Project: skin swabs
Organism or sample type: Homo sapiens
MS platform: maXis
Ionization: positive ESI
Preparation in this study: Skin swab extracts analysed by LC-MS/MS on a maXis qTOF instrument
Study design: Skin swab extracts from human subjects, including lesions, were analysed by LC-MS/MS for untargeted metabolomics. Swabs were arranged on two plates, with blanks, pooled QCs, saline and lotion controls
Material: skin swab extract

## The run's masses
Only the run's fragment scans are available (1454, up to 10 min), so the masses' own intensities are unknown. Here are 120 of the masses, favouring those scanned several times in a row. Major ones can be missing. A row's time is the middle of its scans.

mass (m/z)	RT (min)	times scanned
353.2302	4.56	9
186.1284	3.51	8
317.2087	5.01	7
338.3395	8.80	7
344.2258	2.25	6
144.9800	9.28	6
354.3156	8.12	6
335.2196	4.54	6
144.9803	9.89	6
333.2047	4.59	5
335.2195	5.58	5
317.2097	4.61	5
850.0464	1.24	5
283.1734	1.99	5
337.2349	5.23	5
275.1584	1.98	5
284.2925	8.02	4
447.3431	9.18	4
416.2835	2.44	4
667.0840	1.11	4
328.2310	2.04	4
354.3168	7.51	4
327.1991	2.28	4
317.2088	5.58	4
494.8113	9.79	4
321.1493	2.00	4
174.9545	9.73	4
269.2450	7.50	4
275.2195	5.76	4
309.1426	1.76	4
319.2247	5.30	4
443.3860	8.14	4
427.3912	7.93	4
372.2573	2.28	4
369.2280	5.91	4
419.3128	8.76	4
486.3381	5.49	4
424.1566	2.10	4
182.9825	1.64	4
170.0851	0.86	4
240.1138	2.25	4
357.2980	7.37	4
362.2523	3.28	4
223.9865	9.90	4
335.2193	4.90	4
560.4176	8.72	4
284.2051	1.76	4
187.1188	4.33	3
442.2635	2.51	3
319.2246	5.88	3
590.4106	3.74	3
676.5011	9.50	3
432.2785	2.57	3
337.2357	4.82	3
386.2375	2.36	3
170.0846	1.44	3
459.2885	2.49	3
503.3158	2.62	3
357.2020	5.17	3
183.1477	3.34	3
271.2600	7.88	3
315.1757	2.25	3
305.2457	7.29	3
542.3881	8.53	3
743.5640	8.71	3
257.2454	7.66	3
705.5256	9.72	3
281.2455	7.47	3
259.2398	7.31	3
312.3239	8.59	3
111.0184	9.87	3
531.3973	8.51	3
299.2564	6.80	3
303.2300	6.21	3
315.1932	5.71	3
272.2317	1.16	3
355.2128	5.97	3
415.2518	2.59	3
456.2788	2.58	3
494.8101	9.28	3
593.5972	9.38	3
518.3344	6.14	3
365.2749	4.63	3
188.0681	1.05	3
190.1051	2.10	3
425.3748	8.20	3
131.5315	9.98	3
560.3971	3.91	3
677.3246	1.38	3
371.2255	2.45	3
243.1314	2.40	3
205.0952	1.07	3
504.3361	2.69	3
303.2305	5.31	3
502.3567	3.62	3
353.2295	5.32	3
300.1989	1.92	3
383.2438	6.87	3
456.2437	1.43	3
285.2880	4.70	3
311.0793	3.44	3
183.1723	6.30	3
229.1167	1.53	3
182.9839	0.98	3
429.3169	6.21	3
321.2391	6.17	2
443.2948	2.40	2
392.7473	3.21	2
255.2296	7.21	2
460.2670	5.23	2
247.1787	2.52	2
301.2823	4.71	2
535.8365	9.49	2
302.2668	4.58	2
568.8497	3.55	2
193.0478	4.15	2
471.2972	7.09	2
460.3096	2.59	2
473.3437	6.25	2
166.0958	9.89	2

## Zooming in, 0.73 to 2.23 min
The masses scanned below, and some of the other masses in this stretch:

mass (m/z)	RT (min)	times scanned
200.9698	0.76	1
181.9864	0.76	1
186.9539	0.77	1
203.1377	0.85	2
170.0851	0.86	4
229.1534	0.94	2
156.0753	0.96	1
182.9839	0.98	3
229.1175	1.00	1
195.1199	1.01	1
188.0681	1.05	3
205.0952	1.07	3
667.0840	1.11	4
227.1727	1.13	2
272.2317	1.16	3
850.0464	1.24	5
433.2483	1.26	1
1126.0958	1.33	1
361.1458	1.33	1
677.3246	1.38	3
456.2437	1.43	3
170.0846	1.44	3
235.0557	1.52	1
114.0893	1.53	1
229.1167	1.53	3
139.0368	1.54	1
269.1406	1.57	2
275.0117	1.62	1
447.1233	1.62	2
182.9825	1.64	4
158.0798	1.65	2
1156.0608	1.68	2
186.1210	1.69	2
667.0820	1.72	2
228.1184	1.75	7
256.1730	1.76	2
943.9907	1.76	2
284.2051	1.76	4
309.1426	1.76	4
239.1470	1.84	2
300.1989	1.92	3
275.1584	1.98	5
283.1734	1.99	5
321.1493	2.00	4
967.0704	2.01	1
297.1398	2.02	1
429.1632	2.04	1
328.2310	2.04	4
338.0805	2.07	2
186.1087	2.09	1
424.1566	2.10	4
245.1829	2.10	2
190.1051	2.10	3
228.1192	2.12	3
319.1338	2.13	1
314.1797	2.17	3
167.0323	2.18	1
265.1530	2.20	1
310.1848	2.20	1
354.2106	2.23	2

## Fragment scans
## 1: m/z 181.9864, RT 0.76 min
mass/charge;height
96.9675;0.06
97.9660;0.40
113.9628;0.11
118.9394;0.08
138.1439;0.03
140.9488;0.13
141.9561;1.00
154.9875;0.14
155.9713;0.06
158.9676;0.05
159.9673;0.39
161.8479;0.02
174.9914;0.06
Reads as inorganic or metal-containing ion.

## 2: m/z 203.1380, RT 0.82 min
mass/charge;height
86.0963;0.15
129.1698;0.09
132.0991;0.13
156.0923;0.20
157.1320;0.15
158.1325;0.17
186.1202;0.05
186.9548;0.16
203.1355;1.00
Losses from the precursor: CH2O2 to 157.1320. By mass alone: 86.0963 C5H12N+. Commonly read as 86.0963 (leucine or isoleucine immonium), though other structures fit. No formula scored well. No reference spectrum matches.

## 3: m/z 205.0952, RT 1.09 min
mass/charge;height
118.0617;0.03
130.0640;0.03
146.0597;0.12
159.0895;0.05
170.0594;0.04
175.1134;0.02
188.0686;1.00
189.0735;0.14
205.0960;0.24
C11H12N2O2, seen as [M+H]+. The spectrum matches Tryptophan, c1cccc2c(CC(N)C(=O)O)c[nH]c12 (MSI level 2). The spectrum does not separate it from O=C(O)CNCc1c[nH]c2ccccc12. Belongs to Indoles and derivatives.
Peak formulas, by exact mass:
  m/z 205.0960 precursor
  m/z 188.0686 C11H10NO2+ loss of NH3
  m/z 170.0594 C11H8NO+ loss of H2O + NH3
  m/z 146.0597 C9H8NO+ loss of C2H5NO

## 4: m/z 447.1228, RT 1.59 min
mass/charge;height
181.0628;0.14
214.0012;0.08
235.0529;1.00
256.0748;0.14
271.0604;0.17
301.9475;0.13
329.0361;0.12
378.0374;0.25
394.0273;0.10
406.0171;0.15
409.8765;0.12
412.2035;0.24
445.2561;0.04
Tentative formulas, best first: C21H23N2O7S+ 0.08. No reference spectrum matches.

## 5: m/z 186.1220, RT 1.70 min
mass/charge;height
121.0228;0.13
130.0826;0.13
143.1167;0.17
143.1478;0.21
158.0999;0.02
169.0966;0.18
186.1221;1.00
Losses from the precursor: NH3 to 169.0966, HNCO to 143.1167. No formula scored well. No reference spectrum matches.

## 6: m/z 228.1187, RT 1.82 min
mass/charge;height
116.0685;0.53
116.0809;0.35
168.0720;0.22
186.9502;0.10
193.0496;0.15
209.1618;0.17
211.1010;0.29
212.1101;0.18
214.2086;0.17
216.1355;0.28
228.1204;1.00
Ion formula probably C9H19NNaO4+. This ion alone may not settle the call. Some main peaks are unassigned, so the spectrum may be mixed.

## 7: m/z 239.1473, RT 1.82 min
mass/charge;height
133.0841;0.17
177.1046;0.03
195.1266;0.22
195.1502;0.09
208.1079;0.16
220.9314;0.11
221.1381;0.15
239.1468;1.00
Composition C10H23O6+; not identified further. A better scan would help confirm this.

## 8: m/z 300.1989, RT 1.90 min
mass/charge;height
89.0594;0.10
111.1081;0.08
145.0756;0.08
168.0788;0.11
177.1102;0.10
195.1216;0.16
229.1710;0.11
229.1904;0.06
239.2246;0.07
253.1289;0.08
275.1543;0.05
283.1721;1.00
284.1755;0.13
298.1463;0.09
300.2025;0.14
Losses from the precursor: NH3 to 283.1721. By mass alone: 89.0594 C4H9O2+. Tentative formulas, best first: C19H26NO2+ 0.29. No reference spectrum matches.

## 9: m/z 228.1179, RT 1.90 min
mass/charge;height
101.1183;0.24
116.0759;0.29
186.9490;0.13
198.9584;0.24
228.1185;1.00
Composition C9H19NNaO4+; not identified further. This ion alone may not settle the call.

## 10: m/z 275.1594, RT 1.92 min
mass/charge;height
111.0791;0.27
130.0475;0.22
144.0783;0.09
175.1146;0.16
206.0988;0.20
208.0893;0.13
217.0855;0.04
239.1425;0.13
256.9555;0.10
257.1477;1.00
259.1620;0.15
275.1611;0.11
[M+H]+ of C12H22N2O5; best candidate, uncertain: N(2)-(3-hydroxy-3-methylhexanoyl)-glutamine, CCCC(C)(O)CC(=O)NC(CCC(N)=O)C(=O)O. Class: Carboxylic acids and derivatives. A better scan would help confirm this.
Peak formulas, by exact mass:
  m/z 275.1611 precursor
  m/z 257.1477 C12H21N2O4+ loss of H2O
  m/z 111.0791 C7H11O+
Structure candidates for C12H22N2O5 [M+H]+, most likely first:
  N(2)-(3-hydroxy-3-methylhexanoyl)-glutamine, CCCC(C)(O)CC(=O)NC(CCC(N)=O)C(=O)O (0.55)
  something else (0.45)

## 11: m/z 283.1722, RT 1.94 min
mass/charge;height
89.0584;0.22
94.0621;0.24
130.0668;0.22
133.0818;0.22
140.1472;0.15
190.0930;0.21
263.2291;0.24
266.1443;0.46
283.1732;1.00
Composition C12H27O7+; not identified further. A better scan would help confirm this.

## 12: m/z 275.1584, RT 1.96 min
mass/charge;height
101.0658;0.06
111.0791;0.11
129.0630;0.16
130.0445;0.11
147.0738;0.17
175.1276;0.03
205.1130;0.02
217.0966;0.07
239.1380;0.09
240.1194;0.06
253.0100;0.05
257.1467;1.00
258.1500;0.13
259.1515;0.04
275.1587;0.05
Ion formula probably C12H23N2O5+. This ion alone may not settle the call.
Peak formulas, by exact mass:
  m/z 275.1587 precursor
  m/z 257.1467 C12H21N2O4+ loss of H2O
  m/z 239.1380 C12H19N2O3+ loss of 2 H2O
  m/z 111.0791 C7H11O+

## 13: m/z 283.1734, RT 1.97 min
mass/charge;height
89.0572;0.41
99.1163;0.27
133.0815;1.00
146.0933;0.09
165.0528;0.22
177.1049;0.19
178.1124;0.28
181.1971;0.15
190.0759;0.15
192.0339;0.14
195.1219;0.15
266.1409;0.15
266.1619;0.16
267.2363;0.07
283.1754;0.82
Composition C12H27O7+; not identified further. A better scan would help confirm this. Some main peaks are unassigned, so the spectrum may be mixed.

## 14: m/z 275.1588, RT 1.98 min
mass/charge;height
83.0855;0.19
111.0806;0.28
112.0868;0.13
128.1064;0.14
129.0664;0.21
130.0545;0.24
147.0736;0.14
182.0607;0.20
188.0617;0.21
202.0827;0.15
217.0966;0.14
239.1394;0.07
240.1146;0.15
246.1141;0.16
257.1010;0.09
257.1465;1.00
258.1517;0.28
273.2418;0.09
[M+H]+ of C12H22N2O5; best candidate, uncertain: N(2)-(3-hydroxy-3-methylhexanoyl)-glutamine, CCCC(C)(O)CC(=O)NC(CCC(N)=O)C(=O)O. Class: Carboxylic acids and derivatives.
Peak formulas, by exact mass:
  m/z 257.1465 C12H21N2O4+ loss of H2O
  m/z 239.1394 C12H19N2O3+ loss of 2 H2O
  m/z 129.0664 C5H9N2O2+
  m/z 128.1064 C7H14NO+
  m/z 111.0806 C7H11O+
  m/z 83.0855 C6H11+
Structure candidates for C12H22N2O5 [M+H]+, most likely first:
  N(2)-(3-hydroxy-3-methylhexanoyl)-glutamine, CCCC(C)(O)CC(=O)NC(CCC(N)=O)C(=O)O (0.55)
  something else (0.45)

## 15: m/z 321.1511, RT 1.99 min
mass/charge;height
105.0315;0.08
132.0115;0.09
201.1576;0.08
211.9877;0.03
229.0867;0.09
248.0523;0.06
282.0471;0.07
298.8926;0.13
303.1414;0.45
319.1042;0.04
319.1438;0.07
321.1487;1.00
Losses from the precursor: H2O to 303.1414. No formula scored well. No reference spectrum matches.

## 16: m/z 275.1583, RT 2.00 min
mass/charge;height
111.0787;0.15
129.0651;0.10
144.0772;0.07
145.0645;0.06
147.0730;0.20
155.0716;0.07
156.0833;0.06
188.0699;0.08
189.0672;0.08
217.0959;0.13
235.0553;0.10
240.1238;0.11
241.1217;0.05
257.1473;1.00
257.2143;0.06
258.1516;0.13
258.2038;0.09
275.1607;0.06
[M+H]+ of C12H22N2O5; best candidate, uncertain: N(2)-(3-hydroxy-3-methylhexanoyl)-glutamine, CCCC(C)(O)CC(=O)NC(CCC(N)=O)C(=O)O. Class: Carboxylic acids and derivatives.
Peak formulas, by exact mass:
  m/z 275.1607 precursor
  m/z 257.1473 C12H21N2O4+ loss of H2O
  m/z 240.1238 C12H18NO4+ loss of H2O + NH3
  m/z 155.0716 C8H11O3+
  m/z 145.0645 C10H9O+
  m/z 129.0651 C5H9N2O2+
  m/z 111.0787 C7H11O+
Structure candidates for C12H22N2O5 [M+H]+, most likely first:
  N(2)-(3-hydroxy-3-methylhexanoyl)-glutamine, CCCC(C)(O)CC(=O)NC(CCC(N)=O)C(=O)O (0.54)
  something else (0.46)

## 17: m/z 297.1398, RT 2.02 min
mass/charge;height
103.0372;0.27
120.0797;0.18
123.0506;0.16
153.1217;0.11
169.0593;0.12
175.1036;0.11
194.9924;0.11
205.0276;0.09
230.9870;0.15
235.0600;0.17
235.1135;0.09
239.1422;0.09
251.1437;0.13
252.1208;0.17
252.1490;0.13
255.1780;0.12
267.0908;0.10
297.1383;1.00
Elutes with scan 10, and the two masses fit one molecule, C12H22N2O5, as [M+H]+ there and [M+Na]+ here. So this ion is probably C12H22N2NaO5+.

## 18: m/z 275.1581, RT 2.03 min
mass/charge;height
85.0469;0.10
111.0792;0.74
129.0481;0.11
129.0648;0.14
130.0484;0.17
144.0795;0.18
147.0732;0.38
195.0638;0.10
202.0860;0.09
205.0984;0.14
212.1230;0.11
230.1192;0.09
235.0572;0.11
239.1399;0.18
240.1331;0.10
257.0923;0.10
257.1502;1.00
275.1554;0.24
[M+H]+ of C12H22N2O5; best candidate, uncertain: N(2)-(3-hydroxy-3-methylhexanoyl)-glutamine, CCCC(C)(O)CC(=O)NC(CCC(N)=O)C(=O)O. Class: Carboxylic acids and derivatives. A better scan would help confirm this.
Peak formulas, by exact mass:
  m/z 257.1502 C12H21N2O4+ loss of H2O
  m/z 239.1399 C12H19N2O3+ loss of 2 H2O
  m/z 205.0984 C11H13N2O2+
  m/z 144.0795 C10H10N+
  m/z 130.0484 C5H8NO3+
  m/z 129.0648 C5H9N2O2+
  m/z 111.0792 C7H11O+
Structure candidates for C12H22N2O5 [M+H]+, most likely first:
  N(2)-(3-hydroxy-3-methylhexanoyl)-glutamine, CCCC(C)(O)CC(=O)NC(CCC(N)=O)C(=O)O (0.55)
  something else (0.45)

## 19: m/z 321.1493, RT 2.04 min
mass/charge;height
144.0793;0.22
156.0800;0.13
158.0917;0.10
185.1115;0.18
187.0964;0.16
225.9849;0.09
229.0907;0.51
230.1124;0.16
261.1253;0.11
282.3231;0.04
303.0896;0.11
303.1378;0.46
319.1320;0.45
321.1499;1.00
Losses from the precursor: H2O to 303.1378. Tentative formulas, best first: C13H25N2O5S+ 0.14. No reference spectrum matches.

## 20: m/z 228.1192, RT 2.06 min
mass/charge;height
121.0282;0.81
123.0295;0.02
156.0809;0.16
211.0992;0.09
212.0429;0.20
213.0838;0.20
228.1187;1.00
Ion formula probably C9H19NNaO4+. This ion alone may not settle the call.

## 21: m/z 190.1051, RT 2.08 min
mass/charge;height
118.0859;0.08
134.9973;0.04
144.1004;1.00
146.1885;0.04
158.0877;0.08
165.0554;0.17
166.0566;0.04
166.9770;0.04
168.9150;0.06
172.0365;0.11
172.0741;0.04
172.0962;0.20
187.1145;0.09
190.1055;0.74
Composition C8H16NO4+; not identified further. A better scan would help confirm this.
Peak formulas, by exact mass:
  m/z 190.1055 precursor
  m/z 172.0962 C8H14NO3+ loss of H2O
  m/z 144.1004 C7H14NO2+ loss of CH2O2
  m/z 118.0859 C5H12NO2+ loss of C3H4O2

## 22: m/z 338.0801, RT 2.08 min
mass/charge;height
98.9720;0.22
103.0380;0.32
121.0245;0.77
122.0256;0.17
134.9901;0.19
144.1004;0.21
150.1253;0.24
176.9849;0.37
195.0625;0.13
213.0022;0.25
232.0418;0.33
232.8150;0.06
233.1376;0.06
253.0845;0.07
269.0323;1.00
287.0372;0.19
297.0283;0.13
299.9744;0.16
Tentative formulas, best first: C14H16N3O5S+ 0.59. If right, neutral C14H15N3O5S, [M+H]+. If C14H16N3O5S+: assigned ions: 232.0418 C12H10NO2S+, 176.9849 C5H5O5S+, 121.0245 C2H5N2O4+, 103.0380 C4H7O3+. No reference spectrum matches.

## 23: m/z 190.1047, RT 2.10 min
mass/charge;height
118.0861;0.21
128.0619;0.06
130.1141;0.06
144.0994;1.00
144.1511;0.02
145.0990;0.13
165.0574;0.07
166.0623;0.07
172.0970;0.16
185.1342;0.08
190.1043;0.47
Losses from the precursor: CH2O2 to 144.0994. By mass alone: 118.0861 C5H12NO2+. No formula scored well. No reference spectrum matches.

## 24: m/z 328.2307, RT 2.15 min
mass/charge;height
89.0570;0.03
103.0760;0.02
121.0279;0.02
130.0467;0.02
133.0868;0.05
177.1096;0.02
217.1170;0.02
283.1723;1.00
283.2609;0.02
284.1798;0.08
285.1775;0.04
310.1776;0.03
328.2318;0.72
[M+NH4]+ of C14H30O7; best candidate, uncertain: CCOCCOCCOCCOCCOCCOCCO. Class: Organooxygen compounds. A better scan would help confirm this.
Peak formulas, by exact mass:
  m/z 328.2318 precursor
  m/z 283.1723 C12H27O7+ loss of C2H7N
  m/z 133.0868 C6H13O3+
Structure candidates for C14H30O7 [M+NH4]+, most likely first:
  CCOCCOCCOCCOCCOCCOCCO (0.56)
  something else (0.44)

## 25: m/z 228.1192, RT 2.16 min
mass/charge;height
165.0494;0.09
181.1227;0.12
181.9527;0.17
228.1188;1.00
Ion formula probably C9H19NNaO4+. This ion alone may not settle the call.

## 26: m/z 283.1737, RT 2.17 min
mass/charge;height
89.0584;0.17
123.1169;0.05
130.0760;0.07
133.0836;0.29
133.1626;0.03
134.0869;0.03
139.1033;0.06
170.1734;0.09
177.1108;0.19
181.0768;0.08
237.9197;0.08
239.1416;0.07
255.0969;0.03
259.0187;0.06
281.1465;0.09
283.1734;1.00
Ion formula probably C12H27O7+.

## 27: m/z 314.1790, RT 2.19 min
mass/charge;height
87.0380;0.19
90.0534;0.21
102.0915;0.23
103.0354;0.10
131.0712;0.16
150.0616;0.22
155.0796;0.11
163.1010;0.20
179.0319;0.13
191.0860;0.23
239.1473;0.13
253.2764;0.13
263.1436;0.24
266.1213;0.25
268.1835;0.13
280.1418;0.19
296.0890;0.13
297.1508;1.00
Composition C12H28NO8+; not identified further. A better scan would help confirm this.
Peak formulas, by exact mass:
  m/z 297.1508 C12H25O8+ loss of NH3
  m/z 280.1418 C11H22NO7+
  m/z 266.1213 C10H20NO7+
  m/z 239.1473 C10H23O6+ loss of C2H5NO2
  m/z 131.0712 C6H11O3+

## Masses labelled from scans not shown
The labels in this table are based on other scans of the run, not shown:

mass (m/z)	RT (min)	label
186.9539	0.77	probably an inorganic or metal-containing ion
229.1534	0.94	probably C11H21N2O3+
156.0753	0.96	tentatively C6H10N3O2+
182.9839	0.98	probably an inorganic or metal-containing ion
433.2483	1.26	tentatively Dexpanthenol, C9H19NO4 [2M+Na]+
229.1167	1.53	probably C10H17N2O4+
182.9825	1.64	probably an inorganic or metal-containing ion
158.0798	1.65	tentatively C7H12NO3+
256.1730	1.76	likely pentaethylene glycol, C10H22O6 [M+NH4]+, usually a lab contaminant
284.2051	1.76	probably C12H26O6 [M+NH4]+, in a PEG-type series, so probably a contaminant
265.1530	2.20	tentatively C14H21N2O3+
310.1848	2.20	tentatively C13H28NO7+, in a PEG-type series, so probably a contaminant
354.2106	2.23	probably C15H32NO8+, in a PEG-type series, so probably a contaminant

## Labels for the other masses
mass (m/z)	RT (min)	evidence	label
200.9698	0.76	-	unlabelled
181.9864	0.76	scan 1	probably an inorganic or metal-containing ion
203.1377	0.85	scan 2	unlabelled
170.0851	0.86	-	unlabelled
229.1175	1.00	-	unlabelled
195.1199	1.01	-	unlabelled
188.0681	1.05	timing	probably [M+H-NH3]+ of the molecule that gives 205.0952 (putatively Tryptophan or an isomer)
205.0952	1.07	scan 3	putatively Tryptophan or an isomer, C11H12N2O2 [M+H]+
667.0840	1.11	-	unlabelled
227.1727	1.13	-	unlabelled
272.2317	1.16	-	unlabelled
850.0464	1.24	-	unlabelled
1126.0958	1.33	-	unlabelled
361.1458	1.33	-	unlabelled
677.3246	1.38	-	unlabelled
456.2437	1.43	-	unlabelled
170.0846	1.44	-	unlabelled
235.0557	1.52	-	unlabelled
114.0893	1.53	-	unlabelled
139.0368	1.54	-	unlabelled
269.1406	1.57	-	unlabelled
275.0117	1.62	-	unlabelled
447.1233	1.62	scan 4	unlabelled
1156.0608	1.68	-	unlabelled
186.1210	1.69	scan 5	unlabelled
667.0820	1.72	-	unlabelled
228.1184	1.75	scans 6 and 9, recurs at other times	tentatively C9H19NNaO4+ (the spectrum may be mixed) (perhaps background, or a peak's tail)
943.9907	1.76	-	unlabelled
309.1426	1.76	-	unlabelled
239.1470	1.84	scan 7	probably C10H23O6+, in a PEG-type series, so probably a contaminant
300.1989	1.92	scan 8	unlabelled
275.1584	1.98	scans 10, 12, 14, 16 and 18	tentatively N(2)-(3-hydroxy-3-methylhexanoyl)-glutamine, C12H22N2O5 [M+H]+
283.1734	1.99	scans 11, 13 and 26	probably C12H27O7+, in a PEG-type series, so probably a contaminant
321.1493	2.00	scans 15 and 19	unlabelled
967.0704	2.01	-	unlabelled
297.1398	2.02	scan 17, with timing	probably [M+Na]+ of the molecule that gives 275.1584 (tentatively N(2)-(3-hydroxy-3-methylhexanoyl)-glutamine)
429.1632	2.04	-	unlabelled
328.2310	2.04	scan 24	tentatively CCOCCOCCOCCOCCOCCOCCO, C14H30O7 [M+NH4]+, usually a lab contaminant
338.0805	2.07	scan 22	unlabelled
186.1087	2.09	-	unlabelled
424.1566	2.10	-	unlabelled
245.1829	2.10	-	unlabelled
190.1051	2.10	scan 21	probably C8H16NO4+
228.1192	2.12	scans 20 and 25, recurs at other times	tentatively C9H19NNaO4+ (perhaps background, or a peak's tail)
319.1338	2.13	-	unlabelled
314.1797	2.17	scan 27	probably C12H28NO8+
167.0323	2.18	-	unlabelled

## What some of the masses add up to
- At 1.07 min, 2 masses probably come from one molecule, putatively Tryptophan or an isomer (C11H12N2O2): 205.0952 [M+H]+ and 188.0681 [M+H-NH3]+.
- At 1.98 min, 2 masses probably come from one molecule, tentatively N(2)-(3-hydroxy-3-methylhexanoyl)-glutamine (C12H22N2O5): 275.1584 [M+H]+ and 297.1398 [M+Na]+.